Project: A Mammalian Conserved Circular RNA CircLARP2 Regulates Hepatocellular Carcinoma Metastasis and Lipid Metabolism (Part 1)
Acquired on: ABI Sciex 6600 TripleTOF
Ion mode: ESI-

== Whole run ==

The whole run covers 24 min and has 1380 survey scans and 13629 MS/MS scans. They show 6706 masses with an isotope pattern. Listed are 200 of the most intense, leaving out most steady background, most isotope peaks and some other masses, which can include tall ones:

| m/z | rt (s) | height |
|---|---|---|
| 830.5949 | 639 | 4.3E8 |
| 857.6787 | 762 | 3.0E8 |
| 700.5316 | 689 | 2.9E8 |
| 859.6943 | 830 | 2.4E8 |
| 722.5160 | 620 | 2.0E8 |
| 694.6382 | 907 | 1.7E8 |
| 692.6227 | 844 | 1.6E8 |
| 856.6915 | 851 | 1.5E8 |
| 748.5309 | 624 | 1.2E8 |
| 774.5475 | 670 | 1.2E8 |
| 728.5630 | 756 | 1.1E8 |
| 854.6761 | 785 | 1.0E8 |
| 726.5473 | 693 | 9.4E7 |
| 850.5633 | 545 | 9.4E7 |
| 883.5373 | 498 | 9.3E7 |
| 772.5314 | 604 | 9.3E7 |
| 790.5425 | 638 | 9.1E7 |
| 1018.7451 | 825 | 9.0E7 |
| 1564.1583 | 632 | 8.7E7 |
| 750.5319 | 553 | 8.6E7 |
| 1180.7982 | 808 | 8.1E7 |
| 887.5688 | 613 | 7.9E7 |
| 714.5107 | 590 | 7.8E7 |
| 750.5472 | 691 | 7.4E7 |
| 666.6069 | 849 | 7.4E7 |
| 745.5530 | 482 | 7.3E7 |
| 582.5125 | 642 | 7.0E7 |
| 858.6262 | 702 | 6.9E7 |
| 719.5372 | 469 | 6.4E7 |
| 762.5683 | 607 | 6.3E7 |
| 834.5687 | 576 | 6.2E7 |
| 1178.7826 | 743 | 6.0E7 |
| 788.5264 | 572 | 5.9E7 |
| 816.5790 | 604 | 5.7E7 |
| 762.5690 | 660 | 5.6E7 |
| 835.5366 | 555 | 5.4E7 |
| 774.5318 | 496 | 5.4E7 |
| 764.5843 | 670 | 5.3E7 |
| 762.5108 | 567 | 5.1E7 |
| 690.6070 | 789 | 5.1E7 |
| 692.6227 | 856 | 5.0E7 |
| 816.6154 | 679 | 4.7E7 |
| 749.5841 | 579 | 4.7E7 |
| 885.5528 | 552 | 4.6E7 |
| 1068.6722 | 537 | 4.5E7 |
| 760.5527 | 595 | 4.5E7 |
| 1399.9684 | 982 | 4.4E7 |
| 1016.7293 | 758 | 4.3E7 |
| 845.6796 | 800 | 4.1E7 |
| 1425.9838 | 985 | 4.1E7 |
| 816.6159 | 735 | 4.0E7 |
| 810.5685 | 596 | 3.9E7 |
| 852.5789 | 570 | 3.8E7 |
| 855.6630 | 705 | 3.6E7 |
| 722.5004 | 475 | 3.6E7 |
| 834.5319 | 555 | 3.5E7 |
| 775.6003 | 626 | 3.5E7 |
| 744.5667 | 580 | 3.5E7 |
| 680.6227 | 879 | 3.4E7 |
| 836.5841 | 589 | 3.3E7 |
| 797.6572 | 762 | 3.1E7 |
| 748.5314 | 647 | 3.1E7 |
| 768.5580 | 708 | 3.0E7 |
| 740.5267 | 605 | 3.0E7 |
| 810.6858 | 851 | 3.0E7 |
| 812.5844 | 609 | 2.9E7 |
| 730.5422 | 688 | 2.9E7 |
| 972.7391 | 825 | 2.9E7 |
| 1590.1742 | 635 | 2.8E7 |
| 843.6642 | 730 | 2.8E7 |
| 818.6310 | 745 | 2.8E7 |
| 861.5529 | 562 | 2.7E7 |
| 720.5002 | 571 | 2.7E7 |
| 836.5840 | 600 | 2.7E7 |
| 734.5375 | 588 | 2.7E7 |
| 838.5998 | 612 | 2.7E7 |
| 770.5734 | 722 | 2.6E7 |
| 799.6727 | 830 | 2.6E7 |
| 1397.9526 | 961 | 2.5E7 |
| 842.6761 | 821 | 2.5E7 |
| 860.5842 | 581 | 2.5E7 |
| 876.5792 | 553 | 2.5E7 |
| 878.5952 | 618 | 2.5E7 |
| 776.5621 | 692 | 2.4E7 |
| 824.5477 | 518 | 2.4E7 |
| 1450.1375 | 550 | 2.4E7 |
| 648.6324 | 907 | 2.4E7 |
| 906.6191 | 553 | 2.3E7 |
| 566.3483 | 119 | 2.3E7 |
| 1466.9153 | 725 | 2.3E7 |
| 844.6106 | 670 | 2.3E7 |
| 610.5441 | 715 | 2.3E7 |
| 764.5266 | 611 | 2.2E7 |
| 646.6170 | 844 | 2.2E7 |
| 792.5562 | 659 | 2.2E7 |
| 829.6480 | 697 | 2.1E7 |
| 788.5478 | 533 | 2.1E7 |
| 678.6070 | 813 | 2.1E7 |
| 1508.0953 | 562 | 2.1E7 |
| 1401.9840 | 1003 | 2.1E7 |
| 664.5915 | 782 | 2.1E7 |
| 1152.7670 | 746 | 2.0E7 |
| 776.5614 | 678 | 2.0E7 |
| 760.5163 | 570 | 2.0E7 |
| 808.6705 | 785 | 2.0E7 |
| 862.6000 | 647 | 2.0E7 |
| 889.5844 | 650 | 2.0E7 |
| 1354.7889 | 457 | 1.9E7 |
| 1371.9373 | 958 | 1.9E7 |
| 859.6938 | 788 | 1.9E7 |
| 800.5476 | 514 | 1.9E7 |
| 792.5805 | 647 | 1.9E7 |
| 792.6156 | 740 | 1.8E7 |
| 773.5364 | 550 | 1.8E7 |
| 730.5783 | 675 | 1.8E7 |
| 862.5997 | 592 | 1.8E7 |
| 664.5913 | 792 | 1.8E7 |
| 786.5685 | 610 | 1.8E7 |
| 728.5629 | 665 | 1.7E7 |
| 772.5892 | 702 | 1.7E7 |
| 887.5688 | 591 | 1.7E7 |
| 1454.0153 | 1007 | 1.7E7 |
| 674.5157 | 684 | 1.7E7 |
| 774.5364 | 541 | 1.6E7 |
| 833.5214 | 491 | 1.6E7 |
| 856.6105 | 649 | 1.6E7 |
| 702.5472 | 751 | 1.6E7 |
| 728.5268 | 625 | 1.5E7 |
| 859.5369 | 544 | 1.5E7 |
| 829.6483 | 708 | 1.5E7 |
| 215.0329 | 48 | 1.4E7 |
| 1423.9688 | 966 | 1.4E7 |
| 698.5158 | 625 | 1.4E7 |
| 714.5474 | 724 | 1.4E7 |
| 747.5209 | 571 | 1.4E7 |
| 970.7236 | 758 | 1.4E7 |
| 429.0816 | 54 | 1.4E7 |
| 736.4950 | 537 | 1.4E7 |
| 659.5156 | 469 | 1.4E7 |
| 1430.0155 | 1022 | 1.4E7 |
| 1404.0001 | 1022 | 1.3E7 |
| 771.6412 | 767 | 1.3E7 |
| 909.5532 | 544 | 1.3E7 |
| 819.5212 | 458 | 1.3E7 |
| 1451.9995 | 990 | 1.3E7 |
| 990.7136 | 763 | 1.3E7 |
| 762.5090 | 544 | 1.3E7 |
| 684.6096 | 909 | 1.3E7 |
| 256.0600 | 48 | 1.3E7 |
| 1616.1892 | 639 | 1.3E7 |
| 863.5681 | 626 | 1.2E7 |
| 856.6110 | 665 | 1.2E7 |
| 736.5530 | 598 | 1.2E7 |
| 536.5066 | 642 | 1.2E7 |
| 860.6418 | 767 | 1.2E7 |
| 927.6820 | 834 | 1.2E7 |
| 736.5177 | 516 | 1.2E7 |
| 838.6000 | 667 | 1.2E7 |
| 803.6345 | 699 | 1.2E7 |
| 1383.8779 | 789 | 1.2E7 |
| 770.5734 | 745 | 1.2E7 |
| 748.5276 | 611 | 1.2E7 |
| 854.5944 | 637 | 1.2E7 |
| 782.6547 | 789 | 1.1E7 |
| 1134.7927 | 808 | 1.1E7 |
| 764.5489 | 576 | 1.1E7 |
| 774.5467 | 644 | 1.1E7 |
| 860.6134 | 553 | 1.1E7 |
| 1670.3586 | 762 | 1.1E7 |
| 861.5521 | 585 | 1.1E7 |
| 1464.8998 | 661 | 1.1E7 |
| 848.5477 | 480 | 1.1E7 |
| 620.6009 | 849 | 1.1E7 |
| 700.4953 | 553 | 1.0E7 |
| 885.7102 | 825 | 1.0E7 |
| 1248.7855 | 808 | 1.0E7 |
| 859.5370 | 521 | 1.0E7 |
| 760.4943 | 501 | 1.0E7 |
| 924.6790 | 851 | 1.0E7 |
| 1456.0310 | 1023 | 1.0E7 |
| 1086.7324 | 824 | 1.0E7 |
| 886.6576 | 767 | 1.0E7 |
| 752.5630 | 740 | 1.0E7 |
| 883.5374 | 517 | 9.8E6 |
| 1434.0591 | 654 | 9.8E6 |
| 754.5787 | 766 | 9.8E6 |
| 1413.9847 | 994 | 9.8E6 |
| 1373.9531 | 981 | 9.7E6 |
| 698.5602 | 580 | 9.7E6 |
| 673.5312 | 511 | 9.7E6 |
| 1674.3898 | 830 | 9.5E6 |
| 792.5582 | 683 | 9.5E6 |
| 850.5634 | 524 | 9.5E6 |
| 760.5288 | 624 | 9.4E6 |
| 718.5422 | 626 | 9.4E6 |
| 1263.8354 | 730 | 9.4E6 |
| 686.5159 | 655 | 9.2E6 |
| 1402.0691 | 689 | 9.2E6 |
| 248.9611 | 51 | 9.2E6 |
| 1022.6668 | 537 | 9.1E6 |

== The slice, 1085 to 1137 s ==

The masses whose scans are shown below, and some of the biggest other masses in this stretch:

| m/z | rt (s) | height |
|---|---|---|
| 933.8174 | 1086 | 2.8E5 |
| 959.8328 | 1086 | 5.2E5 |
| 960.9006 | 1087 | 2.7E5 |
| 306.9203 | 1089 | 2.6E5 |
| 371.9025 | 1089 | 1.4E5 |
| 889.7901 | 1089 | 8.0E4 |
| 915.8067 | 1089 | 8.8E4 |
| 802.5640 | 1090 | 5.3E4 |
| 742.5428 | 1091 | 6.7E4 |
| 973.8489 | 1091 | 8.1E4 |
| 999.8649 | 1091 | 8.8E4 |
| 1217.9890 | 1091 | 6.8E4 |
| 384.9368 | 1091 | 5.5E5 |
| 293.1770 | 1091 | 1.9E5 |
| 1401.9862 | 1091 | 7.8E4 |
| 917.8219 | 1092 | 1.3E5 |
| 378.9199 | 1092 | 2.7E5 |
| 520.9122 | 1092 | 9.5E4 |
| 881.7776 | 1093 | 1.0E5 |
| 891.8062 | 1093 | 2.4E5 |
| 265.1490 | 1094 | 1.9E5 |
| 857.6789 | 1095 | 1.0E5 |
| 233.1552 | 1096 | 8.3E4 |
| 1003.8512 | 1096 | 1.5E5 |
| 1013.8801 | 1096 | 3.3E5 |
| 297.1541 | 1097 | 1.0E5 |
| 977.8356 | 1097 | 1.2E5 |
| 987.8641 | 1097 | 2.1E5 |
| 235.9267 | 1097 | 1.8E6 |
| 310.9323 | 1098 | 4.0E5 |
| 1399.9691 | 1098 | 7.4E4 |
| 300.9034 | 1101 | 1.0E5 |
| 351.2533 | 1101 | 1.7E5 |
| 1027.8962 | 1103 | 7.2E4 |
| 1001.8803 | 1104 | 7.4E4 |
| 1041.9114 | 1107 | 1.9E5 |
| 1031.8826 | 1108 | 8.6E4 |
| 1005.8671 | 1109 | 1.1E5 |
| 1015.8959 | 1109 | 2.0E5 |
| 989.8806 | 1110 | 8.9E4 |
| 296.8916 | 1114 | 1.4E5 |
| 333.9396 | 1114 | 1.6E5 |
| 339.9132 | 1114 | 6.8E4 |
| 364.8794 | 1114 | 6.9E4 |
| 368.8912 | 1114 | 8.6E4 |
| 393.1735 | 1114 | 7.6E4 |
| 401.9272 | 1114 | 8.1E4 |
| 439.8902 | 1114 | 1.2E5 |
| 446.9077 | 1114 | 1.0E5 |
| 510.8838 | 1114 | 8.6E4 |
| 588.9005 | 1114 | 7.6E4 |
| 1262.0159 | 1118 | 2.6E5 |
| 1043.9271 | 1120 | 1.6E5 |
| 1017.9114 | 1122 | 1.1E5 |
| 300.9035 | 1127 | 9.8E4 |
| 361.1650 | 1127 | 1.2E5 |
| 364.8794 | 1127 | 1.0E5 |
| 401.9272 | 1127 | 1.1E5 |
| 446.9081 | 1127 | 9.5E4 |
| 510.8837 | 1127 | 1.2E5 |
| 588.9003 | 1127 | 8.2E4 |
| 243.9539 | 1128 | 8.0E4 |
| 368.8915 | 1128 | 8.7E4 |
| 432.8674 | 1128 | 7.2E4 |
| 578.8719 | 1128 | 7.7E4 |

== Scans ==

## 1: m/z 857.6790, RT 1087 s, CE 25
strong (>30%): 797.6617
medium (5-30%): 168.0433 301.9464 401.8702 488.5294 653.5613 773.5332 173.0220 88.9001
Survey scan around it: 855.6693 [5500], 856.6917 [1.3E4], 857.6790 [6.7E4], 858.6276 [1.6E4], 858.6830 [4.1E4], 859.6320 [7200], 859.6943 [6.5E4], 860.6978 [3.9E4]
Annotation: Fragments are those of a sphingomyelin. Mass fits SM 42:2;O2, C47H93N2O6P, as [M+HCOO]-. Sum composition; the individual chains are not resolved.
Fragment ions: m/z 168.0433 C4H11NO4P-; m/z 173.0220 C3H10O6P-; m/z 653.5613 C35H78N2O6P-

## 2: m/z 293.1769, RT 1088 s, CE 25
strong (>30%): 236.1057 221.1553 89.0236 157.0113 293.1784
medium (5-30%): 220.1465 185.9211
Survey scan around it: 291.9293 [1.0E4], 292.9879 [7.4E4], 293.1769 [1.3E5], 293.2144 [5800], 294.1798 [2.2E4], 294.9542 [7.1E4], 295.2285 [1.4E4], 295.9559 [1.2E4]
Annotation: Likely formula C17H26O4 ([M-H]-, ion C17H25O4-).
Fragment ions: m/z 221.1553 C14H21O2- (loss of C3H4O2); m/z 236.1057 C13H16O4-•; m/z 293.1784 precursor

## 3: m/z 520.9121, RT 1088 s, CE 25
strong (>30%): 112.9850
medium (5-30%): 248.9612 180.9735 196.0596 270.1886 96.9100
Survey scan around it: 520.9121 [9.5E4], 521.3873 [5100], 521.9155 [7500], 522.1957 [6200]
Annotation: Likely inorganic or metal-containing ion.

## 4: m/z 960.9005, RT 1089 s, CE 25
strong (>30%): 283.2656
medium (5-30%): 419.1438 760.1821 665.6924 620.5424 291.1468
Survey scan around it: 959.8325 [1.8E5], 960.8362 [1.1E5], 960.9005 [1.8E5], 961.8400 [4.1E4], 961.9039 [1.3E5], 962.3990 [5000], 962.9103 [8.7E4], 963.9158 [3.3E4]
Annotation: Tentative composition C61H118NO6-.
Fragment ions: m/z 283.2656 C18H35O2-; m/z 620.5424 C39H72O5-•

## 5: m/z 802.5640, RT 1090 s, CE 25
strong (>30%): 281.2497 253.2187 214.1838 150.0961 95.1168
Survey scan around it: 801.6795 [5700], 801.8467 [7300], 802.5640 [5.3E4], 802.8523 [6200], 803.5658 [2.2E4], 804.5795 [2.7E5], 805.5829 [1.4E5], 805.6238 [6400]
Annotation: Likely the lipid PC 34:2 (C42H80NO8P, [M+HCOO]-).
Fragment ions: m/z 253.2187 C16H29O2-; m/z 281.2497 C18H33O2-

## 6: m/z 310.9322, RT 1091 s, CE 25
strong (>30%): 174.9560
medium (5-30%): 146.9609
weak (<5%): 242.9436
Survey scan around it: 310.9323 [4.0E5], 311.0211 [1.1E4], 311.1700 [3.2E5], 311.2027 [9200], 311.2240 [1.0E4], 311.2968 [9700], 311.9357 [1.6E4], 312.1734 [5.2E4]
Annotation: Likely inorganic or metal-containing ion.

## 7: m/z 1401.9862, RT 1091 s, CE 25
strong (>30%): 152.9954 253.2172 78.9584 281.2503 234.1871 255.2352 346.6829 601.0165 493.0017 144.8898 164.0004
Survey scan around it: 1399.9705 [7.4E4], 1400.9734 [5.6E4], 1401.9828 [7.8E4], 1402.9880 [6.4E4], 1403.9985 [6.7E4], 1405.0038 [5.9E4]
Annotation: Tentative composition C77H143O17P2-.
Fragment ions: m/z 78.9584 O3P-; m/z 152.9954 C3H6O5P-; m/z 253.2172 C16H29O2-; m/z 281.2503 C18H33O2-

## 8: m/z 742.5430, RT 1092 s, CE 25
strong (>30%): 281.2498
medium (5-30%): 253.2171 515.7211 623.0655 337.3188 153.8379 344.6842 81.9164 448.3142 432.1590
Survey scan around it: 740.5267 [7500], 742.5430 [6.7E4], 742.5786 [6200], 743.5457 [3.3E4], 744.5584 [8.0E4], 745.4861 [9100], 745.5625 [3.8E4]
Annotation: Likely formula C41H78NO8P ([M-H]-, ion C41H77NO8P-).
Fragment ions: m/z 253.2171 C16H29O2-; m/z 281.2498 C18H33O2-

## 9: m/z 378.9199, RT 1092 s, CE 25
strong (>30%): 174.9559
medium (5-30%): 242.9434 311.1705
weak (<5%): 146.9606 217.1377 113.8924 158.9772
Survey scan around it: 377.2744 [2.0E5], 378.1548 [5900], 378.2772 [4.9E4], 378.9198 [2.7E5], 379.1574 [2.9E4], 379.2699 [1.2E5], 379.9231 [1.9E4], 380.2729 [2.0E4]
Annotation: Likely inorganic or metal-containing ion.

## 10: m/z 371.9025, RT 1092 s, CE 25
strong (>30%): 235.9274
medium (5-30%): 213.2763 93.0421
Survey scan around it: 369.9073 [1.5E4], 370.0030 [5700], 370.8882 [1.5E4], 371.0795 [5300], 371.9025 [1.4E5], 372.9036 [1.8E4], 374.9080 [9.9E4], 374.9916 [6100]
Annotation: Likely inorganic or metal-containing ion. This scan alone may not settle the call.

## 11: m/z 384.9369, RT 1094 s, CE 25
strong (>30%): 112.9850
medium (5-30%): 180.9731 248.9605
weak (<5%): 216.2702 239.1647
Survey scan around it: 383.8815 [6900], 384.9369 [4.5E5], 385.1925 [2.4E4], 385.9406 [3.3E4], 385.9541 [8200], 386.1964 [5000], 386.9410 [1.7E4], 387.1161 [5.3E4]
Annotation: Probably not a sample metabolite as such: salt cluster ion, C6O6F9Na2-.

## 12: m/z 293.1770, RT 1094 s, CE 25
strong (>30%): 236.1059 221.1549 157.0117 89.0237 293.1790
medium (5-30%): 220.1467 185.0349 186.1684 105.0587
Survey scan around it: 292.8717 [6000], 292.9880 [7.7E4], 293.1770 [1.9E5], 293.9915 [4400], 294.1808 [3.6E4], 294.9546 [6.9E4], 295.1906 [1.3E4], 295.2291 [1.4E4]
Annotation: Likely formula C17H26O4 ([M-H]-, ion C17H25O4-).
Fragment ions: m/z 220.1467 C14H20O2-•; m/z 221.1549 C14H21O2- (loss of C3H4O2); m/z 236.1059 C13H16O4-•; m/z 293.1790 precursor

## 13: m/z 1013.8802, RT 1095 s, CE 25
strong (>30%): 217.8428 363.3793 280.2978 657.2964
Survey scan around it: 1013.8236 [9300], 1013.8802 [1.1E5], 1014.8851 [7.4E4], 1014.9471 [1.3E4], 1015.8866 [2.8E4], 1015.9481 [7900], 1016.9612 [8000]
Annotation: Tentative composition C64H117O8-. Some main peaks are unassigned, so the spectrum may be mixed.

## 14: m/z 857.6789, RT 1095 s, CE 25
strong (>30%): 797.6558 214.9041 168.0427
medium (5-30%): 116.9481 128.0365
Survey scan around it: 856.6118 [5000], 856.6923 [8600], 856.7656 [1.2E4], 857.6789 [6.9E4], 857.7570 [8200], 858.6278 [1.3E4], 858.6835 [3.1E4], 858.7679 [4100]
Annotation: sphingomyelin; SM 42:2;O2; C47H93N2O6P; [M+HCOO]-.
Fragment ions: m/z 128.0365 C5H6NO3-; m/z 168.0427 C4H11NO4P-; m/z 797.6558 C46H90N2O6P- (loss of C2H4O2)

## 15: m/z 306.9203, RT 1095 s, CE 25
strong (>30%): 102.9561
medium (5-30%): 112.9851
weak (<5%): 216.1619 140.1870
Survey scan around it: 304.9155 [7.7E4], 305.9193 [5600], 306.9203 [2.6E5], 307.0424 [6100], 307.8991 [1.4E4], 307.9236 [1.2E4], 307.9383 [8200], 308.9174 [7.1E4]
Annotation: Likely inorganic or metal-containing ion. This scan alone may not settle the call.

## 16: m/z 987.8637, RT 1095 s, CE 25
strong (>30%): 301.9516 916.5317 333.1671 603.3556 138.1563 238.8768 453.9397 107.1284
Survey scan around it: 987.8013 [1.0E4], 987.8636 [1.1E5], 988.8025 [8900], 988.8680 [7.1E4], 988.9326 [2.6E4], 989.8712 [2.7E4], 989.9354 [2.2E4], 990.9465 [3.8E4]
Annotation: Tentative composition C62H115O8-. Some main peaks are unassigned, so the spectrum may be mixed.

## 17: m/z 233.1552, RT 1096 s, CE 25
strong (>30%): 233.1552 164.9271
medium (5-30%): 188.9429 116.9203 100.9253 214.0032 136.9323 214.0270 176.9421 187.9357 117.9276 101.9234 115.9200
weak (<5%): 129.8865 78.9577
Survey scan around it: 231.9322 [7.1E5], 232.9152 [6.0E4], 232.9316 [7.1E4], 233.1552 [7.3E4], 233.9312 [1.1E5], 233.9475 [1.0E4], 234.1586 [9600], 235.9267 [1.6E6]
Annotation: Likely inorganic or metal-containing ion. The spectrum may be mixed.

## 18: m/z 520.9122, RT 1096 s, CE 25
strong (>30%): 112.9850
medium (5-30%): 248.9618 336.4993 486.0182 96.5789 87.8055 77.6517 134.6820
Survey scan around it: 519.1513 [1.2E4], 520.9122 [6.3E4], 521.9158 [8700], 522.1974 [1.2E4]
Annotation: Likely inorganic or metal-containing ion. This scan alone may not settle the call.

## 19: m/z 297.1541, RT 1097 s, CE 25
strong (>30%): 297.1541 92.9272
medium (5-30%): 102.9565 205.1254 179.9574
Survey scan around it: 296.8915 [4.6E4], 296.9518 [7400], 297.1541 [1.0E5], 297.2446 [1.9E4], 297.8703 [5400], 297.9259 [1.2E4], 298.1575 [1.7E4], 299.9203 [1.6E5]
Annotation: Likely inorganic or metal-containing ion. This scan alone may not settle the call.

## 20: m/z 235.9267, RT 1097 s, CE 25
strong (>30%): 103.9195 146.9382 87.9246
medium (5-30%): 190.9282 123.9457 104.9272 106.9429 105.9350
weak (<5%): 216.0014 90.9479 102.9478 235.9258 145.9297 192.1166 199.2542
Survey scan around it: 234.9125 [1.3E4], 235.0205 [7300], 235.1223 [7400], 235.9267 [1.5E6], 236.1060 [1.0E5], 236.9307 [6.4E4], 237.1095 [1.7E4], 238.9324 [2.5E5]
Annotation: Likely inorganic or metal-containing ion.

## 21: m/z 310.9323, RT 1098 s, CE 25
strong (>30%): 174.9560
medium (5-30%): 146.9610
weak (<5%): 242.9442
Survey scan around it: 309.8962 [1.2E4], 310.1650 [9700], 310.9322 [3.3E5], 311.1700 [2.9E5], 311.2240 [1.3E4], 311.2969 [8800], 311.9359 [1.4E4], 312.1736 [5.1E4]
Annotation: Likely inorganic or metal-containing ion.

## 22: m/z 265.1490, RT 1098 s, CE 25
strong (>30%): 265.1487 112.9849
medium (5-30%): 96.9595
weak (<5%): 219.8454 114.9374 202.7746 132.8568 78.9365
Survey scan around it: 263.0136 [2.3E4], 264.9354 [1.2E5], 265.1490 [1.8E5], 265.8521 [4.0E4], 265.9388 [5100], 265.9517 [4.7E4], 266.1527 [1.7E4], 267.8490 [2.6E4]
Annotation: Tentative composition C12H25O4S-.

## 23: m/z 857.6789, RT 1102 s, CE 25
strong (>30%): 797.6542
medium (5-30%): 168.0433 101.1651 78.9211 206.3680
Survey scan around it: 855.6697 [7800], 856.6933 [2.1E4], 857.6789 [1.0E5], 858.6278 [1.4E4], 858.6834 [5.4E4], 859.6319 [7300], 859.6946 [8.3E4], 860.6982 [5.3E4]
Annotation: Likely formula C46H91N2O6P ([M+CH3COO]-, ion C48H94N2O8P-).
Fragment ions: m/z 168.0433 C4H11NO4P-; m/z 797.6542 C46H90N2O6P- (loss of C2H4O2)

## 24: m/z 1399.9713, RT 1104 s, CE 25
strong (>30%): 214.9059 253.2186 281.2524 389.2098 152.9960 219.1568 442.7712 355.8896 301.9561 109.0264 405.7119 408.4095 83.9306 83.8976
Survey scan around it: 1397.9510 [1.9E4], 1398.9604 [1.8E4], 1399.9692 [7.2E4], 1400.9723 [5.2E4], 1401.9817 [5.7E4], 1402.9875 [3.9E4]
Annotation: Tentative composition C77H141O17P2-. Some main peaks are unassigned, so the spectrum may be mixed.

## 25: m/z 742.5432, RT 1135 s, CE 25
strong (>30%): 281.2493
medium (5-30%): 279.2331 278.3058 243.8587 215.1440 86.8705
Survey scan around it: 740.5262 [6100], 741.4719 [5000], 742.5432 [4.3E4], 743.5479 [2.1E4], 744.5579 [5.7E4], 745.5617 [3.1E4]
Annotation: Likely formula C41H78NO8P ([M-H]-, ion C41H77NO8P-). Class: Glycerophospholipids.
Fragment ions: m/z 215.1440 C15H19O-; m/z 279.2331 C18H31O2-; m/z 281.2493 C18H33O2-

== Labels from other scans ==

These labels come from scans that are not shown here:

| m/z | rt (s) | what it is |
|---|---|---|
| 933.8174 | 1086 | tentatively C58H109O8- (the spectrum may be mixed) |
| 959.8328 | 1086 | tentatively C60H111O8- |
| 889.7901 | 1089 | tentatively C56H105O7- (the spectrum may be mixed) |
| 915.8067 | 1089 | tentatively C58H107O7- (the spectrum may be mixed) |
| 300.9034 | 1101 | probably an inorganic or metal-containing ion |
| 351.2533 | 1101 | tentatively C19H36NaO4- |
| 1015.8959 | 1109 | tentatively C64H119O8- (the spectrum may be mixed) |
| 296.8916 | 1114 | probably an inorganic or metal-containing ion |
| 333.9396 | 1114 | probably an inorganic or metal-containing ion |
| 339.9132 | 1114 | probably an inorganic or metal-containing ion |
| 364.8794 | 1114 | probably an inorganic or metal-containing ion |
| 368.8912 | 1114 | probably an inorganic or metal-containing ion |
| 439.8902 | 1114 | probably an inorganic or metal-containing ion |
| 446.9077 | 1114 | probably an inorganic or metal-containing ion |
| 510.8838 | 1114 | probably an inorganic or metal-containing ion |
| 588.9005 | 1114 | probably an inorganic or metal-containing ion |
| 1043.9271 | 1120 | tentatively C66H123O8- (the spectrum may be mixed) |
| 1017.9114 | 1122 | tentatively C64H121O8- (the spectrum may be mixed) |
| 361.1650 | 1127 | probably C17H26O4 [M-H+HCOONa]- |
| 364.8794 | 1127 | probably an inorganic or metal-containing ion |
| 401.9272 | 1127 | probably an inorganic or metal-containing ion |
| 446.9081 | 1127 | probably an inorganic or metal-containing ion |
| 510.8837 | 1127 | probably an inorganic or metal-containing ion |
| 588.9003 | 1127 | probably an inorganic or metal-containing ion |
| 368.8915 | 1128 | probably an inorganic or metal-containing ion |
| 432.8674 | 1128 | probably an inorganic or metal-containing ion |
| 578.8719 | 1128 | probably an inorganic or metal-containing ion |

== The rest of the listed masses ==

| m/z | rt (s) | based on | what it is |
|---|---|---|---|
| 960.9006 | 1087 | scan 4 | tentatively C61H118NO6- |
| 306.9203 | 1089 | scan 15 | probably an inorganic or metal-containing ion |
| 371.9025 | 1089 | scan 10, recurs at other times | probably an inorganic or metal-containing ion (perhaps background, or a peak's tail) |
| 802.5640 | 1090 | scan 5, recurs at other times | likely PC 34:2, C42H80NO8P [M+HCOO]- (perhaps background, or a peak's tail) |
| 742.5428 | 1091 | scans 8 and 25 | probably C41H78NO8P [M-H]- |
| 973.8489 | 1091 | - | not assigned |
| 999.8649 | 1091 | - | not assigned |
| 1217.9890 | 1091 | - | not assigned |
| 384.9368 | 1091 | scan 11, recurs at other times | probably a salt cluster ion (perhaps background, or a peak's tail) |
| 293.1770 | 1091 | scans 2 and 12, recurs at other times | probably C17H26O4 [M-H]- (perhaps background, or a peak's tail) |
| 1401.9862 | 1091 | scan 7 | tentatively C77H143O17P2- |
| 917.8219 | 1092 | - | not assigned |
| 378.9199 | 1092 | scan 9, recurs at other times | probably an inorganic or metal-containing ion (perhaps background, or a peak's tail) |
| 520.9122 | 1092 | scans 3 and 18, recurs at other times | probably an inorganic or metal-containing ion (perhaps background, or a peak's tail) |
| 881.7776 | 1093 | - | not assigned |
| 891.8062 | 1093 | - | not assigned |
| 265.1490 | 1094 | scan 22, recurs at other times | tentatively C12H25O4S- (perhaps background, or a peak's tail) |
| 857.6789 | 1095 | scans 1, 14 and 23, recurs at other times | SM 42:2;O2, C47H93N2O6P [M+HCOO]- (perhaps background, or a peak's tail) |
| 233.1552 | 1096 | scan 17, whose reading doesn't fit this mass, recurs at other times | not assigned (perhaps background, or a peak's tail) |
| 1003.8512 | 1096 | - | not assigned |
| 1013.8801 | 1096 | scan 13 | tentatively C64H117O8- (the spectrum may be mixed) |
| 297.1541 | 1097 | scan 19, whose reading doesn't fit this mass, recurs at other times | not assigned (perhaps background, or a peak's tail) |
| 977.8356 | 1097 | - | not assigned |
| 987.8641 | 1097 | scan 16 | tentatively C62H115O8- (the spectrum may be mixed) |
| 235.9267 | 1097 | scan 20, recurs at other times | probably an inorganic or metal-containing ion (perhaps background, or a peak's tail) |
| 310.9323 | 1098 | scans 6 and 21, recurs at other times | probably an inorganic or metal-containing ion (perhaps background, or a peak's tail) |
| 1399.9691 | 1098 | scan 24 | tentatively C77H141O17P2- (the spectrum may be mixed) |
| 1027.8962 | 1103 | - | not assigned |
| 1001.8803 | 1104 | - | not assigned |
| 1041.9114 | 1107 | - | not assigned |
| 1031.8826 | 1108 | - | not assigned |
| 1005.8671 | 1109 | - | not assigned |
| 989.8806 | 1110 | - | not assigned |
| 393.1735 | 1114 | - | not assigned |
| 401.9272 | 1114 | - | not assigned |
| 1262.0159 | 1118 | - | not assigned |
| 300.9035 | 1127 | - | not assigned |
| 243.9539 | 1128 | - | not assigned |